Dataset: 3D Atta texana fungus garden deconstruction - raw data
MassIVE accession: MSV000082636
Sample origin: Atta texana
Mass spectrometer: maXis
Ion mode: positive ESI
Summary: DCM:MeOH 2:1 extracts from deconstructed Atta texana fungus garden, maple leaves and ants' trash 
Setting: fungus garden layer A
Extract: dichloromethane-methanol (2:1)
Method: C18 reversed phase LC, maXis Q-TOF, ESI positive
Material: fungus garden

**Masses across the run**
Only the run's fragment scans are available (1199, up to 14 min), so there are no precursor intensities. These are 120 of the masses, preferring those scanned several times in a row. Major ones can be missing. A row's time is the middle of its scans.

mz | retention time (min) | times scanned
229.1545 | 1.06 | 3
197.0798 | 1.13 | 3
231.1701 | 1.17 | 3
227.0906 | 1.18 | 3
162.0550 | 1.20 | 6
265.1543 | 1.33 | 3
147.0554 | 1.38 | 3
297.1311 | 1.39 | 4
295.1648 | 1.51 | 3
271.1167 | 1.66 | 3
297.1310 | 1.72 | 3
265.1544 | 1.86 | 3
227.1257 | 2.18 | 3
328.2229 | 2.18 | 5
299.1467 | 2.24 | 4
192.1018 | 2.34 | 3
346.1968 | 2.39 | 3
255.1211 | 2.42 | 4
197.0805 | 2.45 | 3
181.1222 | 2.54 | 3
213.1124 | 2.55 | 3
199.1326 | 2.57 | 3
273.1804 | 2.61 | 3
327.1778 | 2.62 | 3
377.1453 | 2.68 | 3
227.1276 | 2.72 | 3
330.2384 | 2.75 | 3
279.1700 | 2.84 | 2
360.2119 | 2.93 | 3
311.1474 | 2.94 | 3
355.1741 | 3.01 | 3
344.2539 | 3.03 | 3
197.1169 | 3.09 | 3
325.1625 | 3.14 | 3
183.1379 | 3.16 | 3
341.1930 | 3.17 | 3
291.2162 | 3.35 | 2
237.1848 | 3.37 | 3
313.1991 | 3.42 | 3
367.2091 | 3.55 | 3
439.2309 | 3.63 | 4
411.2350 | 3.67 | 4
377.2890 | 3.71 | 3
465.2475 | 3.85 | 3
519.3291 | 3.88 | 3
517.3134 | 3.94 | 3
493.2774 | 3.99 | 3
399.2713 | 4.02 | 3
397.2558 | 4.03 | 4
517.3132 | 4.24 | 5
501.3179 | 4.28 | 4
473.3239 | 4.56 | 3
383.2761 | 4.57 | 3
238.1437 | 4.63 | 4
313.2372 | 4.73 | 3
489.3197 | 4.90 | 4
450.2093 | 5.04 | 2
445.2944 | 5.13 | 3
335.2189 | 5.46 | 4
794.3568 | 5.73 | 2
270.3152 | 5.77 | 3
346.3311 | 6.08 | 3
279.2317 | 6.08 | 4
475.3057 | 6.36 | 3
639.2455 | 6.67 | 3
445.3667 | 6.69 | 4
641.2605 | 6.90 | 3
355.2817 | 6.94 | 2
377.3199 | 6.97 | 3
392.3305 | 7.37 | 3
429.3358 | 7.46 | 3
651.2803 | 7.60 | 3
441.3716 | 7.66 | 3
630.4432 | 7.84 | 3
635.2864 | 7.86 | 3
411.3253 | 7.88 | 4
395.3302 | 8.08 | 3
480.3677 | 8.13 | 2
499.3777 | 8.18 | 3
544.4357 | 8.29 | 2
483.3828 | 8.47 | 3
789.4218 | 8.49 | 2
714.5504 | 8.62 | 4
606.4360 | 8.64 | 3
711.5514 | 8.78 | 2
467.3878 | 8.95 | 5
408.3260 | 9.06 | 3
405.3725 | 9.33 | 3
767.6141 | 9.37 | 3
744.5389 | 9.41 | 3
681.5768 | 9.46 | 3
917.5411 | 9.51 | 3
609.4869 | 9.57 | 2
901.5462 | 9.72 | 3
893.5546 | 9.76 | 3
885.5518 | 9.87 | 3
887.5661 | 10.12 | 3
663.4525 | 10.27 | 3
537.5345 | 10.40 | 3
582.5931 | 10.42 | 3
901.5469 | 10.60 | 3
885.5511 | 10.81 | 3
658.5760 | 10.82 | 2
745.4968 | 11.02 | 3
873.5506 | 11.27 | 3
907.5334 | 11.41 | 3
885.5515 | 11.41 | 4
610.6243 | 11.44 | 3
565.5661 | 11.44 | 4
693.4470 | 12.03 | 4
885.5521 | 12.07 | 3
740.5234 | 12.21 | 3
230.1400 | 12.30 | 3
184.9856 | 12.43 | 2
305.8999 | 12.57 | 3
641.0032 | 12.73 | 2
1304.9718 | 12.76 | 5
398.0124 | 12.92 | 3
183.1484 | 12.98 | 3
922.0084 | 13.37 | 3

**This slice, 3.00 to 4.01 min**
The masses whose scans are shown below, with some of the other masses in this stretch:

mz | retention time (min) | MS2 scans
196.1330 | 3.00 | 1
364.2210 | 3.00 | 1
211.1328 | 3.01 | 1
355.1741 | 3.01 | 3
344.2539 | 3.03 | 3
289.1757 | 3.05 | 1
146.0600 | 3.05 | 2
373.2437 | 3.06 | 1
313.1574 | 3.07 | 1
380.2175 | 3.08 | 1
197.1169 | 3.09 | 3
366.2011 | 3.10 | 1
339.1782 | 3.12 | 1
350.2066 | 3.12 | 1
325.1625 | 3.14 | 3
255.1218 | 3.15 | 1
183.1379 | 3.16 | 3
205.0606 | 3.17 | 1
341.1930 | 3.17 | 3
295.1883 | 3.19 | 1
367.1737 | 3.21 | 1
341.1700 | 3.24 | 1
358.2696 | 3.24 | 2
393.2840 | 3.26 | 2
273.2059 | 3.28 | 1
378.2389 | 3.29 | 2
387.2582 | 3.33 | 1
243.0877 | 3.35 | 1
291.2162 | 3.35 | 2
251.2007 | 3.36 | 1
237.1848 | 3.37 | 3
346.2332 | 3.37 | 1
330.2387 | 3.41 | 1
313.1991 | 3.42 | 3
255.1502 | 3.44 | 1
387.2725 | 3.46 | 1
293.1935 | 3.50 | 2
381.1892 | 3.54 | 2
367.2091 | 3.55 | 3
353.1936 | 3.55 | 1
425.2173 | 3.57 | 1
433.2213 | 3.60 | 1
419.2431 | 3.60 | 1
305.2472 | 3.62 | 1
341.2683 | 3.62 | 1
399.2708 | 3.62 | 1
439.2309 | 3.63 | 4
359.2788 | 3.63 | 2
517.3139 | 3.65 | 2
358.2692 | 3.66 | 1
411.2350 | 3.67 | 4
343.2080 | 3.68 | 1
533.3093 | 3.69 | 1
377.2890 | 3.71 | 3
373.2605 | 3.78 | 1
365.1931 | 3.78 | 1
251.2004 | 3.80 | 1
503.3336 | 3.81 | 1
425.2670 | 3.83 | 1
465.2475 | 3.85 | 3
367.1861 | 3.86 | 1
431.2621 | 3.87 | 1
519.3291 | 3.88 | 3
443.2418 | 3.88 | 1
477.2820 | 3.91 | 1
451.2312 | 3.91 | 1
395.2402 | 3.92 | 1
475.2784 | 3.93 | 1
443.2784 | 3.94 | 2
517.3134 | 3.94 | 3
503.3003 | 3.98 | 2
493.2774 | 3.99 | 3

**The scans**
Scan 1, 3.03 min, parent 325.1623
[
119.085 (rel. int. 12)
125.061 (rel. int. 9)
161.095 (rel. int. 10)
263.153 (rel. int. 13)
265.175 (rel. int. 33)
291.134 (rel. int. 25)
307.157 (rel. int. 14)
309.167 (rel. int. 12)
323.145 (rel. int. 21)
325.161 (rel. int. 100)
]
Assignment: Tentative composition C15H26NaO6+. This scan alone may not settle the call.

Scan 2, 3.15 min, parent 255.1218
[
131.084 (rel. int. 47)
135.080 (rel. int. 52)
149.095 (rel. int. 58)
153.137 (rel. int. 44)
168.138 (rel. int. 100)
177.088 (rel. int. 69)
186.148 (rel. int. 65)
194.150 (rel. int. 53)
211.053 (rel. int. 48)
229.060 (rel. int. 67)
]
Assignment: Tentative composition C13H19O5+. Much of the strong signal is not assigned to this ion.

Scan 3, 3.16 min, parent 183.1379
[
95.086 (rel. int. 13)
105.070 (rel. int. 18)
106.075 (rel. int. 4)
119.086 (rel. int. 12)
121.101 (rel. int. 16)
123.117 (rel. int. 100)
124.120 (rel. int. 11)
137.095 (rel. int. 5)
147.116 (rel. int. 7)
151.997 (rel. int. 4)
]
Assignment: Ion formula C11H19O2+; adduct and structure open. Estimated probability 1.00.
Peaks:
- 147.116 C11H15+
- 123.117 C9H15+
- 119.086 C9H11+
- 105.070 C8H9+
- 95.086 C7H11+

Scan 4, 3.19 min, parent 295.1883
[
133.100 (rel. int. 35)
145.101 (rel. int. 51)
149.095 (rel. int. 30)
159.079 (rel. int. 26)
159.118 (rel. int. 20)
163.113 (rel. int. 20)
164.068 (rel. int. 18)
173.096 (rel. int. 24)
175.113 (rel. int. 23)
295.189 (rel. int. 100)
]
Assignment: Formula: undetermined. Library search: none.

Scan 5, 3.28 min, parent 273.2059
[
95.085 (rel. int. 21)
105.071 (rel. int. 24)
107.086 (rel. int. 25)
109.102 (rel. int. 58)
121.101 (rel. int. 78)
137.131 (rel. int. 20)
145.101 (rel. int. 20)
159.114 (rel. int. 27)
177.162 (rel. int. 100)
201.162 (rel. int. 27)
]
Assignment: Tentative composition C15H29O4+. This scan alone may not settle the call.

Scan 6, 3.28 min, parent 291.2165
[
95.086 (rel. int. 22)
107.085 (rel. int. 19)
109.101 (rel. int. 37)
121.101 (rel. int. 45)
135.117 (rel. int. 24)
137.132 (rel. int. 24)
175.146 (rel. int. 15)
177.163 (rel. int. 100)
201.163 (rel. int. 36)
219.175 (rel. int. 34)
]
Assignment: Likely formula C15H30O5 ([M+H]+, ion C15H31O5+). Estimated probability 0.96.
Peaks:
- 219.175 C15H23O+
- 201.163 C15H21+
- 177.163 C13H21+
- 137.132 C10H17+
- 135.117 C10H15+
- 109.101 C8H13+
- 107.085 C8H11+
- 95.086 C7H11+

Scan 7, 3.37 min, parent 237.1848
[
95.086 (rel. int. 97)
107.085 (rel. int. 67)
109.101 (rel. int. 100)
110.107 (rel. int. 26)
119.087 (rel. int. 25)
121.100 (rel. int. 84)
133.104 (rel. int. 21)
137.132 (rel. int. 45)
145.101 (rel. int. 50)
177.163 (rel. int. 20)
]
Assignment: Ion formula C15H25O2+; adduct and structure open. Estimated probability 1.00.
Peaks:
- 177.163 C13H21+
- 137.132 C10H17+
- 109.101 C8H13+
- 107.085 C8H11+
- 95.086 C7H11+

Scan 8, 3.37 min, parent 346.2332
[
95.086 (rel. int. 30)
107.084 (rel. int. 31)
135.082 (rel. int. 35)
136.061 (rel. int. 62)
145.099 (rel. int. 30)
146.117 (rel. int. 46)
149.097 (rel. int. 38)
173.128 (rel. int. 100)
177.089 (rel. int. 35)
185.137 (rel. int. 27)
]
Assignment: Low-mass fragments fit 95.086 C7H11+. Formula candidates: C16H32N3O5+ 0.12. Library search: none.

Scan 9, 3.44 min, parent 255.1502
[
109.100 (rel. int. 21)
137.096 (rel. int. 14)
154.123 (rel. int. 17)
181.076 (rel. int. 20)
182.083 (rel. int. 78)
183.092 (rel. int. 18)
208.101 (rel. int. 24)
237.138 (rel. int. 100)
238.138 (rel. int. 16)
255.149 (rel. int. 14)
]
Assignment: Low-mass fragments fit 137.096 C9H13O+, 109.100 C8H13+. Formula: undetermined. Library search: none.

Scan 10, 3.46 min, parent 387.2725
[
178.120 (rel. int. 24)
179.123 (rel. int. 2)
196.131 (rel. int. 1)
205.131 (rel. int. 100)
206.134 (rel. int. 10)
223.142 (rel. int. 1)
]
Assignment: Ion formula C20H36N4NaO2+; adduct and structure open. Estimated probability 0.98.
Peaks:
- 205.131 C10H18N2NaO+
- 178.120 C9H17NNaO+

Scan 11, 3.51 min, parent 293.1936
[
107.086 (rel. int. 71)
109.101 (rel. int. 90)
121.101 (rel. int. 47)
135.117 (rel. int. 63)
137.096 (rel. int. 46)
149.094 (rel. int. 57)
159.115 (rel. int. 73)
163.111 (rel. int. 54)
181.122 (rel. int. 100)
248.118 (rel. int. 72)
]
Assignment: Low-mass fragments fit 137.096 C9H13O+, 135.117 C10H15+, 109.101 C8H13+, 107.086 C8H11+. Formula: undetermined. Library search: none.

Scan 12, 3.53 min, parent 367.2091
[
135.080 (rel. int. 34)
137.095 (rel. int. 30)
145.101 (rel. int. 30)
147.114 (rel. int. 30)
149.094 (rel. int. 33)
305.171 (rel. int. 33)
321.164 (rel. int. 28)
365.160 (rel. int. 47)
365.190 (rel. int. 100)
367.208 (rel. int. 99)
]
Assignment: Low-mass fragments fit 135.080 C9H11O+. Formula: undetermined. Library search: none.

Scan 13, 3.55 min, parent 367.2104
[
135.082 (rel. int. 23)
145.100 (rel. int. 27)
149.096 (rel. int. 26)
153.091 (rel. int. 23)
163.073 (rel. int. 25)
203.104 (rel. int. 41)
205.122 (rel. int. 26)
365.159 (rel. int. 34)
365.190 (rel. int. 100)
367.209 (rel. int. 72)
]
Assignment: Low-mass fragments fit 149.096 C10H13O+. Formula: undetermined. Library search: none.

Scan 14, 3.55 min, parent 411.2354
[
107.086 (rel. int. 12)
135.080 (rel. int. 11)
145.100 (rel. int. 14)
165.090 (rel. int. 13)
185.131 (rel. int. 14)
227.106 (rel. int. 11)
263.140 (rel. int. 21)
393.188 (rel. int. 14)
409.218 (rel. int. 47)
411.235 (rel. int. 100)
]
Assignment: Formula: undetermined. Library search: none.

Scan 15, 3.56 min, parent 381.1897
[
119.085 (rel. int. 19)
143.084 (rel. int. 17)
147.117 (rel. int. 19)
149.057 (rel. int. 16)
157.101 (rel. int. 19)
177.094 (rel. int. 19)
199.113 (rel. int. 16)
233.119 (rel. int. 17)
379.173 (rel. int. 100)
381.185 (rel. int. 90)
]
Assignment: Low-mass fragments fit 157.101 C12H13+, 147.117 C11H15+, 119.085 C9H11+. Formula: undetermined. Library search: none.

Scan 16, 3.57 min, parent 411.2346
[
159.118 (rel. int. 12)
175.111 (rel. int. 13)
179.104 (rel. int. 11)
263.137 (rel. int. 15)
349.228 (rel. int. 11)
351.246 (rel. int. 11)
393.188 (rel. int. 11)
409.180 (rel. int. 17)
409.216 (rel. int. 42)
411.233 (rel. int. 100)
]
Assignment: Formula: undetermined. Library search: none.

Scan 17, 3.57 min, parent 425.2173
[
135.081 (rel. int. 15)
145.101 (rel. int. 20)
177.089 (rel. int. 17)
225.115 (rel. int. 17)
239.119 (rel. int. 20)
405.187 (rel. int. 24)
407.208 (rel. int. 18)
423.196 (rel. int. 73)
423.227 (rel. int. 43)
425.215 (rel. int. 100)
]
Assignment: Tentative composition C22H33O8+.

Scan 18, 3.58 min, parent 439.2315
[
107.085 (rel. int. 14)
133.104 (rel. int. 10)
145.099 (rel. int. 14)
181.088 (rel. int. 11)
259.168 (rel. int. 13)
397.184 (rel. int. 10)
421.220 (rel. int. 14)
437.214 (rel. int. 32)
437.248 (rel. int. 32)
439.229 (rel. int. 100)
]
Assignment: Tentative composition C21H36NaO8+. This scan alone may not settle the call.

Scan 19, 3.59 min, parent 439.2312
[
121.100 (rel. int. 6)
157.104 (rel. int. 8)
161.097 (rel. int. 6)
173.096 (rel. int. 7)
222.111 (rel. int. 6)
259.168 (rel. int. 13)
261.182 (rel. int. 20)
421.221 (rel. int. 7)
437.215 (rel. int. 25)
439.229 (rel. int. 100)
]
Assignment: Tentative composition C21H36NaO8+. This scan alone may not settle the call.

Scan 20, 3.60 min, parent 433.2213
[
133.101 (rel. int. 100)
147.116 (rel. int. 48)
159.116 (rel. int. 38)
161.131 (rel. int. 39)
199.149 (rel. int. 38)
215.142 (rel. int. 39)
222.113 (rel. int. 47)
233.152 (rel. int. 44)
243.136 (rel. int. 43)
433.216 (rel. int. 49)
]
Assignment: Ion formula C24H33O7+; adduct and structure open.

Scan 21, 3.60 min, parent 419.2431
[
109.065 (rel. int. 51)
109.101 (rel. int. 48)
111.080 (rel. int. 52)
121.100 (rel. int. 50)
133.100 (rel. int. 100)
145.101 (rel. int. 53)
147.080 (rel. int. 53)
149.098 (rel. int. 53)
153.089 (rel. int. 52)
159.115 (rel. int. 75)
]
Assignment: Ion formula C24H35O6+; adduct and structure open.

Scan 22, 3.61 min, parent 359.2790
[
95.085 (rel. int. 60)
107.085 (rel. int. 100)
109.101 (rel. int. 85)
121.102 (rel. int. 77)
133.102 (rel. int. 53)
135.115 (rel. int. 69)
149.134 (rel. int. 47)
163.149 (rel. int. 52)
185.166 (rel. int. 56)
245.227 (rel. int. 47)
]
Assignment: Ion formula C20H39O5+; adduct and structure open. Estimated probability 0.96.
Peaks:
- 245.227 C18H29+
- 109.101 C8H13+
- 107.085 C8H11+
- 95.085 C7H11+

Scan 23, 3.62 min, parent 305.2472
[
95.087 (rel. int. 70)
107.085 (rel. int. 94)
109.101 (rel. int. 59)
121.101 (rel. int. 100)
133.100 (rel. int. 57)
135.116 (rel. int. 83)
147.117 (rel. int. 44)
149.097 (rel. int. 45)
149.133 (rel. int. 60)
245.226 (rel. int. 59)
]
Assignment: Ion formula C20H33O2+; adduct and structure open. Estimated probability 1.00.
Peaks:
- 245.226 C18H29+
- 149.133 C11H17+
- 149.097 C10H13O+
- 147.117 C11H15+
- 135.116 C10H15+
- 109.101 C8H13+
- 107.085 C8H11+

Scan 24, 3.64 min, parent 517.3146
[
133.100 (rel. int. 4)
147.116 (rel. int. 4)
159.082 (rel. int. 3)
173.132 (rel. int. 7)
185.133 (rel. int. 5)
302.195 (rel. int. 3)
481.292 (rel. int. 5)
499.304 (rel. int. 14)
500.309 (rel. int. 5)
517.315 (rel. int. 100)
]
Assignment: Tentative composition C30H45O7+.

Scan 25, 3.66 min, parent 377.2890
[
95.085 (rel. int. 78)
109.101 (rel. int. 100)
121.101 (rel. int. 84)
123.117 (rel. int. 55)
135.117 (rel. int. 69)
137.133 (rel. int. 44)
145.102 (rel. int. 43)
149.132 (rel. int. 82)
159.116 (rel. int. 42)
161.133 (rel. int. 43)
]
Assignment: Ion formula C20H41O6+; adduct and structure open. Another ion of the same compound would help confirm this. Estimated probability 0.91.
Peaks:
- 161.133 C12H17+
- 159.116 C12H15+
- 149.132 C11H17+
- 137.133 C10H17+
- 135.117 C10H15+
- 123.117 C9H15+
- 109.101 C8H13+
- 95.085 C7H11+

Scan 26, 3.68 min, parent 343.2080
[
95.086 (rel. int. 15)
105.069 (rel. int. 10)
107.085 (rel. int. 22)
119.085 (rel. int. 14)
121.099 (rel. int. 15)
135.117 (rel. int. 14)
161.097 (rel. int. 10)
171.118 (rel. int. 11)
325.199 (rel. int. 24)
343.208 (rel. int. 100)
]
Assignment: Tentative composition C16H32NaO6+. This scan alone may not settle the call. Estimated probability 0.81.
Peaks:
- 343.208 precursor
- 325.199 C16H30NaO5+
- 171.118 C13H15+
- 135.117 C10H15+
- 119.085 C9H11+
- 107.085 C8H11+
- 105.069 C8H9+
- 95.086 C7H11+

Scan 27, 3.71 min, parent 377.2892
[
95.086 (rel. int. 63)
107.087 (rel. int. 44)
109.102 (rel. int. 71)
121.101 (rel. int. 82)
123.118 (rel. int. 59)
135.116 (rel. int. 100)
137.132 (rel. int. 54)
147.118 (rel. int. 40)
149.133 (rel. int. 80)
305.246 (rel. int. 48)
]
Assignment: Tentative composition C20H41O6+. Another ion of the same compound would help confirm this. Estimated probability 0.62.
Peaks:
- 305.246 C20H33O2+
- 149.133 C11H17+
- 137.132 C10H17+
- 135.116 C10H15+
- 95.086 C7H11+

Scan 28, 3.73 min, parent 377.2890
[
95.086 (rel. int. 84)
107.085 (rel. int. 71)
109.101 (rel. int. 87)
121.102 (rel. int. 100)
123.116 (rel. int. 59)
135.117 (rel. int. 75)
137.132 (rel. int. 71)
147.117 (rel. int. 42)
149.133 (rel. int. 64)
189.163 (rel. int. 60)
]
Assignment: Tentative composition C20H41O6+. Another ion of the same compound would help confirm this. Estimated probability 0.65.
Peaks:
- 189.163 C14H21+
- 149.133 C11H17+
- 147.117 C11H15+
- 137.132 C10H17+
- 135.117 C10H15+
- 123.116 C9H15+
- 109.101 C8H13+
- 107.085 C8H11+
- 95.086 C7H11+

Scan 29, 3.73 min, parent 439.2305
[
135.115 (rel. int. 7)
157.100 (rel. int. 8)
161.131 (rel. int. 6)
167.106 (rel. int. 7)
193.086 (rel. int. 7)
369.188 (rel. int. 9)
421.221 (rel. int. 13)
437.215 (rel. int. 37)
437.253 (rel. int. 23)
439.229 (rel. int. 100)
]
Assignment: Tentative composition C21H36NaO8+. Estimated probability 0.58.
Peaks:
- 439.229 precursor
- 421.221 C21H34NaO7+
- 369.188 C17H30NaO7+
- 193.086 C11H13O3+
- 167.106 C10H15O2+

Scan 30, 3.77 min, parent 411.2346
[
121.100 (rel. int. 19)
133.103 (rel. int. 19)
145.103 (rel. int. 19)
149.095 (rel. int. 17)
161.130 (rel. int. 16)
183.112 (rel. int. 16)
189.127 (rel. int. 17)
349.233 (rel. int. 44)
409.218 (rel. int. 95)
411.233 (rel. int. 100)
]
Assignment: Tentative composition C20H36NaO7+.

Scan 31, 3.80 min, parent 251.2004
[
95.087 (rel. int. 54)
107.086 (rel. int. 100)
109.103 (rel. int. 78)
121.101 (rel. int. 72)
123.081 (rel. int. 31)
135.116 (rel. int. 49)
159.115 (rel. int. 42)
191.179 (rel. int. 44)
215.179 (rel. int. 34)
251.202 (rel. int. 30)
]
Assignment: Likely formula C16H26O2 ([M+H]+, ion C16H27O2+). Estimated probability 0.92.
Peaks:
- 251.202 precursor
- 215.179 C16H23+
- 191.179 C14H23+
- 135.116 C10H15+
- 123.081 C8H11O+
- 107.086 C8H11+
Chance of each structure for C16H26O2 [M+H]+:
- Sclareolide, CC1(C)CCCC2(C)C1CCC1(C)OC(=O)CC12, p=0.16
- none of these, p=0.84

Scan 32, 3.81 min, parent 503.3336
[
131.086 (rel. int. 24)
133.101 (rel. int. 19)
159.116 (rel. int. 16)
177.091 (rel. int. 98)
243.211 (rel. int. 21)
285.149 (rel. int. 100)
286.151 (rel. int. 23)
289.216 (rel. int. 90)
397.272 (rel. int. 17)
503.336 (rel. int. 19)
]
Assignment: Tentative composition C30H47O6+. This scan alone may not settle the call. Estimated probability 0.88.
Peaks:
- 503.336 precursor
- 397.272 C26H37O3+
- 289.216 C19H29O2+
- 285.149 C18H21O3+
- 243.211 C18H27+
- 177.091 C11H13O2+
- 159.116 C12H15+
- 131.086 C10H11+

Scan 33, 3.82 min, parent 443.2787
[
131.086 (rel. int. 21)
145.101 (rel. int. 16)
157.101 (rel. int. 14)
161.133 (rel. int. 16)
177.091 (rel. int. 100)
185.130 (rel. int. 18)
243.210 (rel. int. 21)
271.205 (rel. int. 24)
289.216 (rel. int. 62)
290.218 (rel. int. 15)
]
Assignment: Ion formula C27H39O5+; adduct and structure open. This scan alone may not settle the call. Estimated probability 0.93.
Peaks:
- 289.216 C19H29O2+
- 271.205 C19H27O+
- 243.210 C18H27+
- 177.091 C11H13O2+
- 161.133 C12H17+
- 157.101 C12H13+
- 131.086 C10H11+

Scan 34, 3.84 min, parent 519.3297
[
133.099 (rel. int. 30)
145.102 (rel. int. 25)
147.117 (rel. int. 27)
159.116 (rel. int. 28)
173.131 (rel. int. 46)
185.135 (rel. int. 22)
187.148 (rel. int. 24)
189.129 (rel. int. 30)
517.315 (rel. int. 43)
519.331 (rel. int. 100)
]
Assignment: Tentative composition C30H47O7+. Estimated probability 0.60.
Peaks:
- 519.331 precursor
- 187.148 C14H19+
- 159.116 C12H15+
- 147.117 C11H15+

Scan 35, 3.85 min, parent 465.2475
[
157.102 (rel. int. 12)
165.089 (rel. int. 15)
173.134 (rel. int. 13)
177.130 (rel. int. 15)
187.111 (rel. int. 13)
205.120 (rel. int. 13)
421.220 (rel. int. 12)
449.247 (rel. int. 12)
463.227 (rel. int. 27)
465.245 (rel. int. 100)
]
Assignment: Tentative composition C23H38NaO8+. This scan alone may not settle the call.

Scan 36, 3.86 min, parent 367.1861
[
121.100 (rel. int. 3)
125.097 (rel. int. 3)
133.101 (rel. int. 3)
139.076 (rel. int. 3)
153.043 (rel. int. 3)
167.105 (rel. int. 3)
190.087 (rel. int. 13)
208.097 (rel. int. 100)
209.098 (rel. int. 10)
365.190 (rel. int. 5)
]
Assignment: Tentative composition C18H27N2O6+. This scan alone may not settle the call. Estimated probability 0.83.
Peaks:
- 208.097 C11H14NO3+
- 190.087 C11H12NO2+

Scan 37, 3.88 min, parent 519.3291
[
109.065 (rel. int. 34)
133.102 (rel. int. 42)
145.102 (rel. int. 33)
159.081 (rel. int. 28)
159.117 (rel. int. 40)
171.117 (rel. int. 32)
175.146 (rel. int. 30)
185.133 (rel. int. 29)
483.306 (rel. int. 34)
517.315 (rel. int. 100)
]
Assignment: Tentative composition C28H48NaO7+. This scan alone may not settle the call. Estimated probability 0.79.
Peaks:
- 185.133 C14H17+
- 171.117 C13H15+
- 159.117 C12H15+
- 159.081 C11H11O+
- 109.065 C7H9O+

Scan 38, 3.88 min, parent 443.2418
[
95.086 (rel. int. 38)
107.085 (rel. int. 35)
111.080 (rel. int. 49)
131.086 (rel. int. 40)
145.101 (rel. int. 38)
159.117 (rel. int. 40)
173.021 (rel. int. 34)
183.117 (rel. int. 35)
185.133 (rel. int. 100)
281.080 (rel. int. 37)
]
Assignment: Tentative composition C26H35O6+. Estimated probability 0.84.
Peaks:
- 185.133 C14H17+
- 183.117 C14H15+
- 159.117 C12H15+
- 131.086 C10H11+
- 111.080 C7H11O+
- 107.085 C8H11+
- 95.086 C7H11+

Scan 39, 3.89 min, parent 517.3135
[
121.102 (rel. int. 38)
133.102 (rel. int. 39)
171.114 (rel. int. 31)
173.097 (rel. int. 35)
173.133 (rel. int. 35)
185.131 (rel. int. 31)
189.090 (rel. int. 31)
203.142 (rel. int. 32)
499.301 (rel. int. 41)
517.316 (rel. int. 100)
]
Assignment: Ion formula C30H45O7+; adduct and structure open. This scan alone may not settle the call.

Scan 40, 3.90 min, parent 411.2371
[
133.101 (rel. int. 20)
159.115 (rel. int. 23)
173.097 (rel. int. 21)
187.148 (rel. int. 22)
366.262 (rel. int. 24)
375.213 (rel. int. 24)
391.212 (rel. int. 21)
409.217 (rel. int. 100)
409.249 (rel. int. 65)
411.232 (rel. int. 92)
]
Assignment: Formula: undetermined. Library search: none.

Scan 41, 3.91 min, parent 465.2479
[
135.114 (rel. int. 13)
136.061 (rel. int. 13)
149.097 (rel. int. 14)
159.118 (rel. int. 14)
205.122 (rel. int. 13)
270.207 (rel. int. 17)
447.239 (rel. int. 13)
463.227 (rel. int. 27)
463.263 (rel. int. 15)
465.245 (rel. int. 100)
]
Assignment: Tentative composition C25H37O8+.

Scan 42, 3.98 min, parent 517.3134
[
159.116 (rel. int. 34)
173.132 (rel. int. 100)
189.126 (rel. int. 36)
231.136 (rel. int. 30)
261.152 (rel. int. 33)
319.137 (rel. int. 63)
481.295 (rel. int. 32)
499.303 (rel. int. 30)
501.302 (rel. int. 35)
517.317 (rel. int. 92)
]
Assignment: Tentative composition C30H45O7+. Estimated probability 0.64.
Peaks:
- 517.317 precursor
- 499.303 C30H43O6+
- 481.295 C30H41O5+
- 173.132 C13H17+
- 159.116 C12H15+

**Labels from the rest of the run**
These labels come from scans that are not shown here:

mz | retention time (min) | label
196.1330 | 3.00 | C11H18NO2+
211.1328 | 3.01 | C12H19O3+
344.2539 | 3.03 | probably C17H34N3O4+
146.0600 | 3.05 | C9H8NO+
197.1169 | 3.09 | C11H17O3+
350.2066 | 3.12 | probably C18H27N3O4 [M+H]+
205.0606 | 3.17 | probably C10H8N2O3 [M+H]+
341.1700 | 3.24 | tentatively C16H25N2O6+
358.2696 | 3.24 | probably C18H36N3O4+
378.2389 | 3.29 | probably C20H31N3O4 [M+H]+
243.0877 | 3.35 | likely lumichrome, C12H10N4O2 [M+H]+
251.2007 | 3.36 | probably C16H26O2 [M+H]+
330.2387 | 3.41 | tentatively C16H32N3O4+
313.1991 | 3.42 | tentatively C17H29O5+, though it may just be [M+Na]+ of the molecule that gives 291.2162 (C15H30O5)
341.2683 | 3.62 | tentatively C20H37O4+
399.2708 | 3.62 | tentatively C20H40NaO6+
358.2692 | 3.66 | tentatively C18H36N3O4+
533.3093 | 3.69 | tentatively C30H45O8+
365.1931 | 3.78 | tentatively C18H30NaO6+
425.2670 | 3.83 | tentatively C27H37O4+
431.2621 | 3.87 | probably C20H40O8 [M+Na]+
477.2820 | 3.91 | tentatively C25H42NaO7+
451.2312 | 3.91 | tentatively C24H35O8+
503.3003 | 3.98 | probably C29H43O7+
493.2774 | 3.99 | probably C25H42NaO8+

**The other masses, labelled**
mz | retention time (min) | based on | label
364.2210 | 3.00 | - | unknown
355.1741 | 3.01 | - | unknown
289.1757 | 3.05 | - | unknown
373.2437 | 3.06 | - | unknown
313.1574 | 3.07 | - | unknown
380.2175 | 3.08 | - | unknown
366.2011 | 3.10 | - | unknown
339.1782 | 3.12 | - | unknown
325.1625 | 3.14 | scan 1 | tentatively C15H26NaO6+
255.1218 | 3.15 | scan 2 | tentatively C13H19O5+ (the spectrum may be mixed)
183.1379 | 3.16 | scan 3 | C11H19O2+
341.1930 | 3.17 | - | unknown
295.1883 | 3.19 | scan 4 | unknown
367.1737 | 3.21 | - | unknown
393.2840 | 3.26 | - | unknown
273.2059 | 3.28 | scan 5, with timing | probably [M+H-H2O]+ of the molecule that gives 291.2162 (C15H30O5)
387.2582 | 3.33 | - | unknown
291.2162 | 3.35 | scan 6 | probably C15H30O5 [M+H]+
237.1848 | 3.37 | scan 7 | C15H25O2+
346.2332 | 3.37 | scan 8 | unknown
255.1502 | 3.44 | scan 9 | unknown
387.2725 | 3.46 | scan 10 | C20H36N4NaO2+
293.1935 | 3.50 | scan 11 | unknown
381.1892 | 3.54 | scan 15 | unknown
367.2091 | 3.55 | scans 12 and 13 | unknown
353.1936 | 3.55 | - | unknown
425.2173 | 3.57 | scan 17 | tentatively C22H33O8+
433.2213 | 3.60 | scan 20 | probably C24H33O7+
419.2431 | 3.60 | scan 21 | probably C24H35O6+
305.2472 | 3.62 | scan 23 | C20H33O2+
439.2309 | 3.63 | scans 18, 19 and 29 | tentatively C21H36NaO8+
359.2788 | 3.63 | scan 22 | C20H39O5+
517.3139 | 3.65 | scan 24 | tentatively C30H45O7+
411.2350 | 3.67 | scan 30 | tentatively C20H36NaO7+
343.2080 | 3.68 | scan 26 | tentatively C16H32NaO6+
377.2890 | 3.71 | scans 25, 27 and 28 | probably C20H41O6+
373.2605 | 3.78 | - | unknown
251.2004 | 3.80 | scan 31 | probably C16H26O2 [M+H]+
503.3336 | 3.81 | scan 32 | tentatively C30H47O6+
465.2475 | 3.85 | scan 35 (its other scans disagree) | tentatively C23H38NaO8+
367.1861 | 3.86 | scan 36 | tentatively C18H27N2O6+
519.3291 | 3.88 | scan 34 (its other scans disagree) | tentatively C30H47O7+
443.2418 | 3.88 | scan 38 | tentatively C26H35O6+
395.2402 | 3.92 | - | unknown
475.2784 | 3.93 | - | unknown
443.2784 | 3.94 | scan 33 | probably C27H39O5+
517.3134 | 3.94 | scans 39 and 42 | probably C30H45O7+

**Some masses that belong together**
- At 3.35 min, 2 masses probably come from one molecule, C15H30O5: 291.2162 [M+H]+ and 273.2059 [M+H-H2O]+.